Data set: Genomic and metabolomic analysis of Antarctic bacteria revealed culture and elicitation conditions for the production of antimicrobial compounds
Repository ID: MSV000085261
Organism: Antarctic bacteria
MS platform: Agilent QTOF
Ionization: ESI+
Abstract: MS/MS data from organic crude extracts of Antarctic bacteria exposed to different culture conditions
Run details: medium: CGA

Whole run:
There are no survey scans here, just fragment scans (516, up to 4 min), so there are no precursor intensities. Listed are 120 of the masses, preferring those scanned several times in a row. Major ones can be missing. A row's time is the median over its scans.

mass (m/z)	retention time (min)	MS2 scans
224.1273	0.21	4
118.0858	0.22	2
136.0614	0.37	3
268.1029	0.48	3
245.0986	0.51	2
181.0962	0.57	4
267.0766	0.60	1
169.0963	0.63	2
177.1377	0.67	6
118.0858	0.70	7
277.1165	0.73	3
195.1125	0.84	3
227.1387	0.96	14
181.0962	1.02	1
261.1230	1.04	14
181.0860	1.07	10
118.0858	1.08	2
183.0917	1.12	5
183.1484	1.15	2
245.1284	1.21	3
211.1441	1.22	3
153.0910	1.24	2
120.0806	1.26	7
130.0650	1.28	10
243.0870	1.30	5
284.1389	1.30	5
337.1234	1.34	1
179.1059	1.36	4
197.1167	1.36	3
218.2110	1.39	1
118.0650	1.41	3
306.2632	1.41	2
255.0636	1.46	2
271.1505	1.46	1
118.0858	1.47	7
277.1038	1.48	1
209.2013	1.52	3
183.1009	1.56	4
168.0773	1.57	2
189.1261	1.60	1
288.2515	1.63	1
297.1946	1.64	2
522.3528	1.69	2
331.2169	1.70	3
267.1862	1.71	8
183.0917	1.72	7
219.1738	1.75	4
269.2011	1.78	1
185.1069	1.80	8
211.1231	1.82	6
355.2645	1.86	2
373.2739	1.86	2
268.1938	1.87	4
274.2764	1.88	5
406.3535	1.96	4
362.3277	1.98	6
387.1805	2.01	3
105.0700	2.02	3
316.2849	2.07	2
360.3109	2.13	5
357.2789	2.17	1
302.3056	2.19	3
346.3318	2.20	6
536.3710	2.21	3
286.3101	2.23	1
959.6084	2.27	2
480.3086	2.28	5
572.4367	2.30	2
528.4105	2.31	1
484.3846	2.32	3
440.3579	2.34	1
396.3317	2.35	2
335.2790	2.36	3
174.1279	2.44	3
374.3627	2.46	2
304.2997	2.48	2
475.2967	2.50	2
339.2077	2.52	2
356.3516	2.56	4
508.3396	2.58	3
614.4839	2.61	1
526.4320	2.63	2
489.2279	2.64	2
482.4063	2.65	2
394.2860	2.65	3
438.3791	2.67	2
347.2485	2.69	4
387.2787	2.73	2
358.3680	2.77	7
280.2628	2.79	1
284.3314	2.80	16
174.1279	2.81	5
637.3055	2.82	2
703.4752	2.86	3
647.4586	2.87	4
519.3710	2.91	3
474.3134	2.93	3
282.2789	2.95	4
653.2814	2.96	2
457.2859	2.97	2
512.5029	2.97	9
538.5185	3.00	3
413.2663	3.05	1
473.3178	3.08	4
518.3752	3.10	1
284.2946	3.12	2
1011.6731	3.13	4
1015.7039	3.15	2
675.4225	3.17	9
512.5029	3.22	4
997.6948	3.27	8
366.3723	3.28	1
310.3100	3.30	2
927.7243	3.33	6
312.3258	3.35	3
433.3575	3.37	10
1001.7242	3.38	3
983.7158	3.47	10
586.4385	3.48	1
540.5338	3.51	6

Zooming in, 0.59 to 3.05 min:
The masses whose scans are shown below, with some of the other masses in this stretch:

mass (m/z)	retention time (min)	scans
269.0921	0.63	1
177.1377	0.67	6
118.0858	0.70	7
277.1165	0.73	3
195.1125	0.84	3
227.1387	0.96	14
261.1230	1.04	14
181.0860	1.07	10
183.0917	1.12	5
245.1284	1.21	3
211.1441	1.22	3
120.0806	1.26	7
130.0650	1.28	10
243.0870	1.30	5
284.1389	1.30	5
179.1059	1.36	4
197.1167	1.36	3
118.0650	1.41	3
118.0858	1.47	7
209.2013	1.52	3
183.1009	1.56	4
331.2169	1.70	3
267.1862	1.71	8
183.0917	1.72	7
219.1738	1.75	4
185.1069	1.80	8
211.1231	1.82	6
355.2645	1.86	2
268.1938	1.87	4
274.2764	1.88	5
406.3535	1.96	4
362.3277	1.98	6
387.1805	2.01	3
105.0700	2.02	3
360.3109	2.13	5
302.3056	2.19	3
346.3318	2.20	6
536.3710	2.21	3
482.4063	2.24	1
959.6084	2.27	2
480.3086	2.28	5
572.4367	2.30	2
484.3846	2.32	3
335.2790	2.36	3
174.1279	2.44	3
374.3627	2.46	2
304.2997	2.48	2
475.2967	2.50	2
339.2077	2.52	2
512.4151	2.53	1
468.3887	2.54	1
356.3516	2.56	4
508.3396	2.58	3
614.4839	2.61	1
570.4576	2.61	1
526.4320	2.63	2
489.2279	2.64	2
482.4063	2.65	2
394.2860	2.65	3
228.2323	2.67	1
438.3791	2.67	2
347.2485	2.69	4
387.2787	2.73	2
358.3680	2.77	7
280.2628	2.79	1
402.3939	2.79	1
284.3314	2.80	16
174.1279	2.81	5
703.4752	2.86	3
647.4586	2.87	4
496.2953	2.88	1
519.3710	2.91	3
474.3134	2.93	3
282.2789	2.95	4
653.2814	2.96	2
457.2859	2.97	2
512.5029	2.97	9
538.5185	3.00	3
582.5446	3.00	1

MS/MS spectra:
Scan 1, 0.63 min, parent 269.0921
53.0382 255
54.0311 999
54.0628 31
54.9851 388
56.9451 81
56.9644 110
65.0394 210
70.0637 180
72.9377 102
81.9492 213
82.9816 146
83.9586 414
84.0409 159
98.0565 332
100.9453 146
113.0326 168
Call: Low-mass fragments fit 113.0326 C4H5N2O2+, 70.0637 C4H8N+, 65.0394 C5H5+. Often a marker: 70.0637 (proline immonium); isomers are possible.

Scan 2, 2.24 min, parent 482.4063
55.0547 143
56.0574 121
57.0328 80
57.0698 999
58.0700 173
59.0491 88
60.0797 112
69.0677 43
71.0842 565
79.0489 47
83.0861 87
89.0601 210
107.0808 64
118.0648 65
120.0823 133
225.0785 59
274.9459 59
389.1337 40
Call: Ion C25H56NO7+, likely [M+NH4]+ of C25H52O7; structure open. Class: Organooxygen compounds. This scan alone may not settle the call.
Possible structures for C25H52O7 [M+NH4]+ (probability):
- CCCCCCCCCCCCCOCCOCCOCCOCCOCCOCCO (0.06)
- CC(C)CCCCCCCCCCOCCOCCOCCOCCOCCOCCO (0.04)
- CCCCCCCOCCOCCOCCOCCOCCOCCOCCCCCC (0.03)
- something else (0.87)

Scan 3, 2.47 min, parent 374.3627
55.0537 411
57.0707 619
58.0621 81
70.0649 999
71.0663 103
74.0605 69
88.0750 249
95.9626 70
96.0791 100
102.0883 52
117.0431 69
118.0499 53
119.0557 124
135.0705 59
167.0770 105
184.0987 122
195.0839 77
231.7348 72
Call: Ion formula probably C22H48NO3+. This ion alone may not settle the call.

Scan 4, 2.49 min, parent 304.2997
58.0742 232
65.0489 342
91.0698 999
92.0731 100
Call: Composition C21H38N+; not identified further. Some main peaks are unassigned, so the spectrum may be mixed.

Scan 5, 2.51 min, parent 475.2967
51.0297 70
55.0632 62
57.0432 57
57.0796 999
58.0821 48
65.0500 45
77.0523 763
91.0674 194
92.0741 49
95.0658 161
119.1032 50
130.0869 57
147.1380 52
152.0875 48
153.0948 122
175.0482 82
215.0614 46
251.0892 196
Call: Low-mass fragments fit 147.1380 C8H19O2+, 57.0432 C2H5N2+.

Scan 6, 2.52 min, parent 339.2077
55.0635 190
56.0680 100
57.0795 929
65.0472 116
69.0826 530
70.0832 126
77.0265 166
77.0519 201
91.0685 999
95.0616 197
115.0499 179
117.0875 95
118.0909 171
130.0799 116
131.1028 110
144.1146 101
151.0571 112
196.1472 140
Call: Ion formula probably C21H27N2O2+. This scan alone may not settle the call. Some main peaks are unassigned, so the spectrum may be mixed.

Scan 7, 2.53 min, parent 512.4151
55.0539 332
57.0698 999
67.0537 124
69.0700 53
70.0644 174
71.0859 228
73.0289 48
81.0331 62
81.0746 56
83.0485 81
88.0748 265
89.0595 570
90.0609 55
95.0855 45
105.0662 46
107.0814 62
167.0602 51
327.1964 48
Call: Ion formula probably C26H58NO8+.

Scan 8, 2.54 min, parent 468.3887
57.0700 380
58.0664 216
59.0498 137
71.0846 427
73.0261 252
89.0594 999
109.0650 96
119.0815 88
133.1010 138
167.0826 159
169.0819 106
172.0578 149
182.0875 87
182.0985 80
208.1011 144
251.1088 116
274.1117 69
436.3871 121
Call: Ion formula probably C24H54NO7+.

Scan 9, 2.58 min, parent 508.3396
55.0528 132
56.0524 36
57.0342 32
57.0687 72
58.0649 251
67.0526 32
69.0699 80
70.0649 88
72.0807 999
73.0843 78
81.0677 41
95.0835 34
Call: Low-mass fragments fit 72.0807 C4H10N+, 70.0649 C4H8N+, 69.0699 C5H9+, 58.0649 C3H8N+, 55.0528 C4H7+. Candidate ion formulas, none certain: C32H46NO4+ 0.44.

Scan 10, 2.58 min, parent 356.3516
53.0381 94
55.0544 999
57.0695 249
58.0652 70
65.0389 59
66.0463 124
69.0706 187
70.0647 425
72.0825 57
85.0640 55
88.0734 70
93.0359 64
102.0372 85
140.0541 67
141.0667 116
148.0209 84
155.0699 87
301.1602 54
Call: Ion formula probably C22H46NO2+.
Possible structures for C22H45NO2 [M+H]+ (probability):
- n-oleyldiethanolamine, CCCCCCCCC=CCCCCCCCCN(CCO)CCO (0.09)
- something else (0.91)

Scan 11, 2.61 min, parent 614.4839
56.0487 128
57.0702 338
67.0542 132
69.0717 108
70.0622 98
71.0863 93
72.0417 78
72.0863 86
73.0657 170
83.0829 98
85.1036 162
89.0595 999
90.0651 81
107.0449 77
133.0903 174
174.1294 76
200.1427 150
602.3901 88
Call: Ion C31H68NO10+, likely [M+NH4]+ of C31H64O10; structure open.
Possible structures for C31H64O10 [M+NH4]+ (probability):
- CCCCCCCCCCCCCOCCOCCOCCOCCOCCOCCOCCOCCOCCO (0.38)
- something else (0.62)

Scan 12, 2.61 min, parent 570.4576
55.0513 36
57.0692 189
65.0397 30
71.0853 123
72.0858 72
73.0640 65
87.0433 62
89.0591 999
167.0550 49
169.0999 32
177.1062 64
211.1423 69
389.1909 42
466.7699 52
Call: Ion C29H64NO9+, likely [M+NH4]+ of C29H60O9; structure open. Class: Organooxygen compounds. This scan alone may not settle the call.

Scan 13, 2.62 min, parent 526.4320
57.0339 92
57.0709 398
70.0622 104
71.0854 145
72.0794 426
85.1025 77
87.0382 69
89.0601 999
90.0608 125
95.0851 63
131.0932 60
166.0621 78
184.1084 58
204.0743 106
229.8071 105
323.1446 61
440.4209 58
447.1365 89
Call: Ion formula probably C27H60NO8+. This scan alone may not settle the call.

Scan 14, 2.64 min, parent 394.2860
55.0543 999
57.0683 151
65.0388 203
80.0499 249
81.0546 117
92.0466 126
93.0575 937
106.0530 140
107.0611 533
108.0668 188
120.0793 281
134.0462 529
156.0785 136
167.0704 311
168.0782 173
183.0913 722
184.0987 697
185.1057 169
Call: Low-mass fragments fit 80.0499 C5H6N+, 65.0388 C5H5+, 57.0683 C4H9+, 55.0543 C4H7+.

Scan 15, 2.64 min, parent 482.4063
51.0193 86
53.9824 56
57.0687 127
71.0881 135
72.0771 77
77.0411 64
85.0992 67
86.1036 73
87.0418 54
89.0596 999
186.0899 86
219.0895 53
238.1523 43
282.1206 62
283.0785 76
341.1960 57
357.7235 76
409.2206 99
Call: Ion C25H56NO7+, likely [M+NH4]+ of C25H52O7; structure open. Class: Organooxygen compounds. This scan alone may not settle the call.
Possible structures for C25H52O7 [M+NH4]+ (probability):
- CCCCCCCCCCCCCOCCOCCOCCOCCOCCOCCO (0.06)
- CC(C)CCCCCCCCCCOCCOCCOCCOCCOCCOCCO (0.04)
- CCCCCCCOCCOCCOCCOCCOCCOCCOCCCCCC (0.03)
- something else (0.87)

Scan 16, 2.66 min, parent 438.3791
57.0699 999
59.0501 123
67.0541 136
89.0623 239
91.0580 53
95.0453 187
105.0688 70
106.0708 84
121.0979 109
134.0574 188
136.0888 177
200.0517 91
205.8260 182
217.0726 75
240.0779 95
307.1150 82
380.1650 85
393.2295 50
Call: Ion C23H52NO6+, likely [M+NH4]+ of C23H48O6; structure open. Class: Organooxygen compounds. This scan alone may not settle the call.
Possible structures for C23H48O6 [M+NH4]+ (probability):
- 2-[2-[2-[2-(2-tridecoxyethoxy)ethoxy]ethoxy]ethoxy]ethanol, CCCCCCCCCCCCCOCCOCCOCCOCCOCCO (0.21)
- something else (0.79)

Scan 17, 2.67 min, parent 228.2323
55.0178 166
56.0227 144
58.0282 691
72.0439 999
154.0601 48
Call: Ion formula probably C14H30NO+.
Possible structures for C14H29NO [M+H]+ (probability):
- NN-Dimethyllauramide, CCCCCCCCCCCC(=O)N(C)C (0.12)
- something else (0.88)

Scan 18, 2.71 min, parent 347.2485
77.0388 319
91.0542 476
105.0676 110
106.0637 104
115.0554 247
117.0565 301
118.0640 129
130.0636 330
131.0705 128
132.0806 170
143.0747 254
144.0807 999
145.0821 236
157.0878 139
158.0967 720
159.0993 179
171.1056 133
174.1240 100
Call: Ion formula probably C24H31N2+.
Possible structures for C24H30N2 [M+H]+ (probability):
- CC1=CC(C)(C)Nc2ccc(C3(C)CC(C)(C)Nc4ccccc43)cc21 (0.16)
- something else (0.84)

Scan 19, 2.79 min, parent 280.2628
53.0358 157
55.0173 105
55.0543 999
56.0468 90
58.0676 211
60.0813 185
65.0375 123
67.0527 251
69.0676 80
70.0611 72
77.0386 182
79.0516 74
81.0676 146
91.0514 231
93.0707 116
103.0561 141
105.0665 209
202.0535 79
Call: Ion C18H34NO+, likely [M+H]+ of C18H33NO; structure open. This scan alone may not settle the call.

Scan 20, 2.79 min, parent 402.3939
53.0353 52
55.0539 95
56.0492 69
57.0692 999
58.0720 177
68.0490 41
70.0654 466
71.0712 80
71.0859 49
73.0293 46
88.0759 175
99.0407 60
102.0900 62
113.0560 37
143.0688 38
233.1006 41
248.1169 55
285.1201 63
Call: Ion formula probably C24H52NO3+.
Possible structures for C24H51NO3 [M+H]+ (probability):
- 2-[2-(2-hydroxyethoxy)ethyl-octadecylamino]ethanol, CCCCCCCCCCCCCCCCCCN(CCO)CCOCCO (0.34)
- 2-[2-hydroxyethyl(2-octadecoxyethyl)amino]ethanol, CCCCCCCCCCCCCCCCCCOCCN(CCO)CCO (0.04)
- something else (0.62)

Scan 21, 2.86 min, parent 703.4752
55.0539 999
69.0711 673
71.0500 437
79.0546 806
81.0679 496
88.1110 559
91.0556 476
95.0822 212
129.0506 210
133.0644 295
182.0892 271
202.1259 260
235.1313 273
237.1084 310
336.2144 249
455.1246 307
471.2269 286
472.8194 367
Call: Low-mass fragments fit 88.1110 C5H14N+, 79.0546 C6H7+, 69.0711 C5H9+, 55.0539 C4H7+.

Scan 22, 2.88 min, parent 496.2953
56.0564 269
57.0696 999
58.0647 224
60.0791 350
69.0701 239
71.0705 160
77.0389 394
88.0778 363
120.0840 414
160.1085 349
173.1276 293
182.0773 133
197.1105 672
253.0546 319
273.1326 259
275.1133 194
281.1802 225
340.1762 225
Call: Ion formula probably C28H44NNaO3P+. This ion alone may not settle the call.

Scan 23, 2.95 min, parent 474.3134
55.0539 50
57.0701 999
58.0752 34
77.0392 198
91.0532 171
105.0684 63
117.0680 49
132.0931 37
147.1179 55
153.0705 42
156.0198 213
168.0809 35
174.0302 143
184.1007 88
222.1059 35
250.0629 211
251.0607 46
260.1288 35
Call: Ion formula probably C28H45NO3P+. Class: Benzene and substituted derivatives.
Possible structures for C28H44NO3P [M+H]+ (probability):
- CC(C)(C)c1ccc(OP(N)(=O)Oc2ccc(C(C)(C)C)cc2C(C)(C)C)c(C(C)(C)C)c1 (in silico) (0.15)
- something else (0.85)

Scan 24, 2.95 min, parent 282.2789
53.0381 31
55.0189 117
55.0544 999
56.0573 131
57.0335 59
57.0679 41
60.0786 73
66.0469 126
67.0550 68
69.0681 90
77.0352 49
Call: Composition C18H36NO+; not identified further. Class: Fatty Acyls.

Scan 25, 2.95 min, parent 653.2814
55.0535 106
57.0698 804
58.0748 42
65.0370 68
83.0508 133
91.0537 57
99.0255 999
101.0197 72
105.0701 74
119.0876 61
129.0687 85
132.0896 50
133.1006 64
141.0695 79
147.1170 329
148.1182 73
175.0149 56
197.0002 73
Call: Level 4: C36H39F3N2O6 | [M+H]+.

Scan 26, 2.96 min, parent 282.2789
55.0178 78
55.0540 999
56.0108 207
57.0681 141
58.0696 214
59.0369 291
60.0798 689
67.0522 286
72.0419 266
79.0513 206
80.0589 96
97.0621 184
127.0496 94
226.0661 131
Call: Composition C18H36NO+; not identified further.

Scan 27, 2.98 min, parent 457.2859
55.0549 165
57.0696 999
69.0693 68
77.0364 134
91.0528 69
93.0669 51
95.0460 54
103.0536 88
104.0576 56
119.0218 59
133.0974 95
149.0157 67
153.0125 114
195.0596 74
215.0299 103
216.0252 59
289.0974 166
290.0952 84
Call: Ion formula probably C28H42O3P+. This ion alone may not settle the call.

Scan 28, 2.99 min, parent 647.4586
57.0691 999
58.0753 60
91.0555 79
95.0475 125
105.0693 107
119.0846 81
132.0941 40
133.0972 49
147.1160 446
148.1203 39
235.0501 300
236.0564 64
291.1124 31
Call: [M+H]+ of C42H63O3P; best candidate, uncertain: Irgafos 168, CC(C)(C)c1ccc(OP(Oc2ccc(C(C)(C)C)cc2C(C)(C)C)Oc2ccc(C(C)(C)C)cc2C(C)(C)C)c(C(C)(C)C)c1. Class: Benzene and substituted derivatives.
Possible structures for C42H63O3P [M+H]+ (probability):
- Irgafos 168, CC(C)(C)c1ccc(OP(Oc2ccc(C(C)(C)C)cc2C(C)(C)C)Oc2ccc(C(C)(C)C)cc2C(C)(C)C)c(C(C)(C)C)c1 (0.53)
- something else (0.47)

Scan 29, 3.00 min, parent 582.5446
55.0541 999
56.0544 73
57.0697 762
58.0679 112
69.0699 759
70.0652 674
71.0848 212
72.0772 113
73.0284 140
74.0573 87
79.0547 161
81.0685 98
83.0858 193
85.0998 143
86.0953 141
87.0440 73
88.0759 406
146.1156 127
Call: Ion formula probably C36H72NO4+.

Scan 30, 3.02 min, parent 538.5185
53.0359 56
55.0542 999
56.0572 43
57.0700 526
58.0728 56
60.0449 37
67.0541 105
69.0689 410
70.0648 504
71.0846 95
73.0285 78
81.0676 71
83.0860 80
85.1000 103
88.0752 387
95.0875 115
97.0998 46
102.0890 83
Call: Low-mass fragments fit 88.0752 C4H10NO+, 70.0648 C4H8N+, 69.0689 C5H9+, 57.0700 C4H9+, 55.0542 C4H7+. Often a marker: 70.0648 (proline immonium); isomers are possible. Candidate ion formulas, none certain: C34H68NO3+ 0.74. If right, neutral C34H67NO3, [M+H]+.

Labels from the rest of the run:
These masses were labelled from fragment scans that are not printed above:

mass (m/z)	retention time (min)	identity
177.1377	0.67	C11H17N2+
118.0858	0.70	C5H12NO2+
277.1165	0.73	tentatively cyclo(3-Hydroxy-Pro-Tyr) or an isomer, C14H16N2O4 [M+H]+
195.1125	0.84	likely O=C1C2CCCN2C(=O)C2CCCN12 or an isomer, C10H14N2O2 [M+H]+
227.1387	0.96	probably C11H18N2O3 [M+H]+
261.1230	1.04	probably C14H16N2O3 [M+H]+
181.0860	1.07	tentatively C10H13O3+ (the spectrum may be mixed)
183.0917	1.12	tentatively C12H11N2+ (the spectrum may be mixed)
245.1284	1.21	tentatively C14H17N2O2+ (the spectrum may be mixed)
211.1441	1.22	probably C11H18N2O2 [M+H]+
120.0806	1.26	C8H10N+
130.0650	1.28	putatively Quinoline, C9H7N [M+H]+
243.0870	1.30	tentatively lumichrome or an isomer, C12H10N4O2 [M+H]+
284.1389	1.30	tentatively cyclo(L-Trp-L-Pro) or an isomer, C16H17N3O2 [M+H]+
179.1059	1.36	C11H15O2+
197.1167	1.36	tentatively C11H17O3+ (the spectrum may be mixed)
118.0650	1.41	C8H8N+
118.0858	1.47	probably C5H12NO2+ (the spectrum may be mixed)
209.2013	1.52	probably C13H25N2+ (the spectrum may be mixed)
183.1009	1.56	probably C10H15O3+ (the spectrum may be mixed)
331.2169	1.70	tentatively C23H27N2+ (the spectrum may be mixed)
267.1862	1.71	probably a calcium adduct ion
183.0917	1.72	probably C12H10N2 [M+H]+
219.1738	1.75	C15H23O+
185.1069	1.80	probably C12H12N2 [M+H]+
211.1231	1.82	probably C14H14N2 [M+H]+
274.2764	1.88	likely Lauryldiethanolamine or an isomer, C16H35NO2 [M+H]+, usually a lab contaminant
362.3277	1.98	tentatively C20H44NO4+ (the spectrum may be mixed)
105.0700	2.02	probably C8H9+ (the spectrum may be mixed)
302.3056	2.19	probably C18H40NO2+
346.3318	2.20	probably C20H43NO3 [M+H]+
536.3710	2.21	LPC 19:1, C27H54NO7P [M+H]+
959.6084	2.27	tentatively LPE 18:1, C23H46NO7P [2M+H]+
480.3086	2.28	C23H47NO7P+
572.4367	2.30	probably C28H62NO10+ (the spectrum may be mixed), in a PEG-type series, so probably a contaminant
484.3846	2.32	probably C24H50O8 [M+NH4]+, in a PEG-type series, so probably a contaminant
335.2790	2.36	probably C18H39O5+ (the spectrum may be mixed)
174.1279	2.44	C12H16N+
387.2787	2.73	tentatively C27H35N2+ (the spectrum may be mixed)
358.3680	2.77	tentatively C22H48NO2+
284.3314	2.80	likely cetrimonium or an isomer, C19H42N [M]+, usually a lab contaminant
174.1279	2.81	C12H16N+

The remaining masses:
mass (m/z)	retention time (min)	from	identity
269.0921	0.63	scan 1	unlabelled
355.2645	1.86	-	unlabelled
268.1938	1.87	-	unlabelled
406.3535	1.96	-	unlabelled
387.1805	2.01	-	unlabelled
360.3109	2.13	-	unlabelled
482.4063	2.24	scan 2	probably C25H52O7 [M+NH4]+
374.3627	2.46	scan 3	tentatively C22H48NO3+
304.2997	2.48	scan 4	probably C21H38N+ (the spectrum may be mixed)
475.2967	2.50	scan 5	unlabelled
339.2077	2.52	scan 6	tentatively C21H27N2O2+ (the spectrum may be mixed)
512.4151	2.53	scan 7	tentatively C26H58NO8+
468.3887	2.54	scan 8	tentatively C24H54NO7+
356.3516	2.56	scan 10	tentatively C22H46NO2+
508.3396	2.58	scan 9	unlabelled
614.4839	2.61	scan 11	probably C31H64O10 [M+NH4]+, in a PEG-type series, so probably a contaminant
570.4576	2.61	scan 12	probably C29H60O9 [M+NH4]+, in a PEG-type series, so probably a contaminant
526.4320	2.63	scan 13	tentatively C27H60NO8+, in a PEG-type series, so probably a contaminant
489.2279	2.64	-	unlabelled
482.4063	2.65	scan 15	probably C25H52O7 [M+NH4]+, in a PEG-type series, so probably a contaminant
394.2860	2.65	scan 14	unlabelled
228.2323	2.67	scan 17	tentatively C14H30NO+
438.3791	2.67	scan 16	probably C23H48O6 [M+NH4]+, in a PEG-type series, so probably a contaminant
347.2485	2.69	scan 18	tentatively C24H31N2+
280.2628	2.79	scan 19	probably C18H33NO [M+H]+
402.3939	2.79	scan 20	tentatively C24H52NO3+
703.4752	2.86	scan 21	unlabelled
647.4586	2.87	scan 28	tentatively Irgafos 168, C42H63O3P [M+H]+, usually a lab contaminant
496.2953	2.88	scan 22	tentatively C28H44NNaO3P+
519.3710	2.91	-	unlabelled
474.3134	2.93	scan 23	tentatively C28H45NO3P+
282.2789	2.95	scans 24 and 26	C18H36NO+
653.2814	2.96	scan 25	probably C36H39F3N2O6 [M+H]+
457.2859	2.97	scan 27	tentatively C28H42O3P+
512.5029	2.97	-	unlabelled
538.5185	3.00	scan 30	unlabelled
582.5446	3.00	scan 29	tentatively C36H72NO4+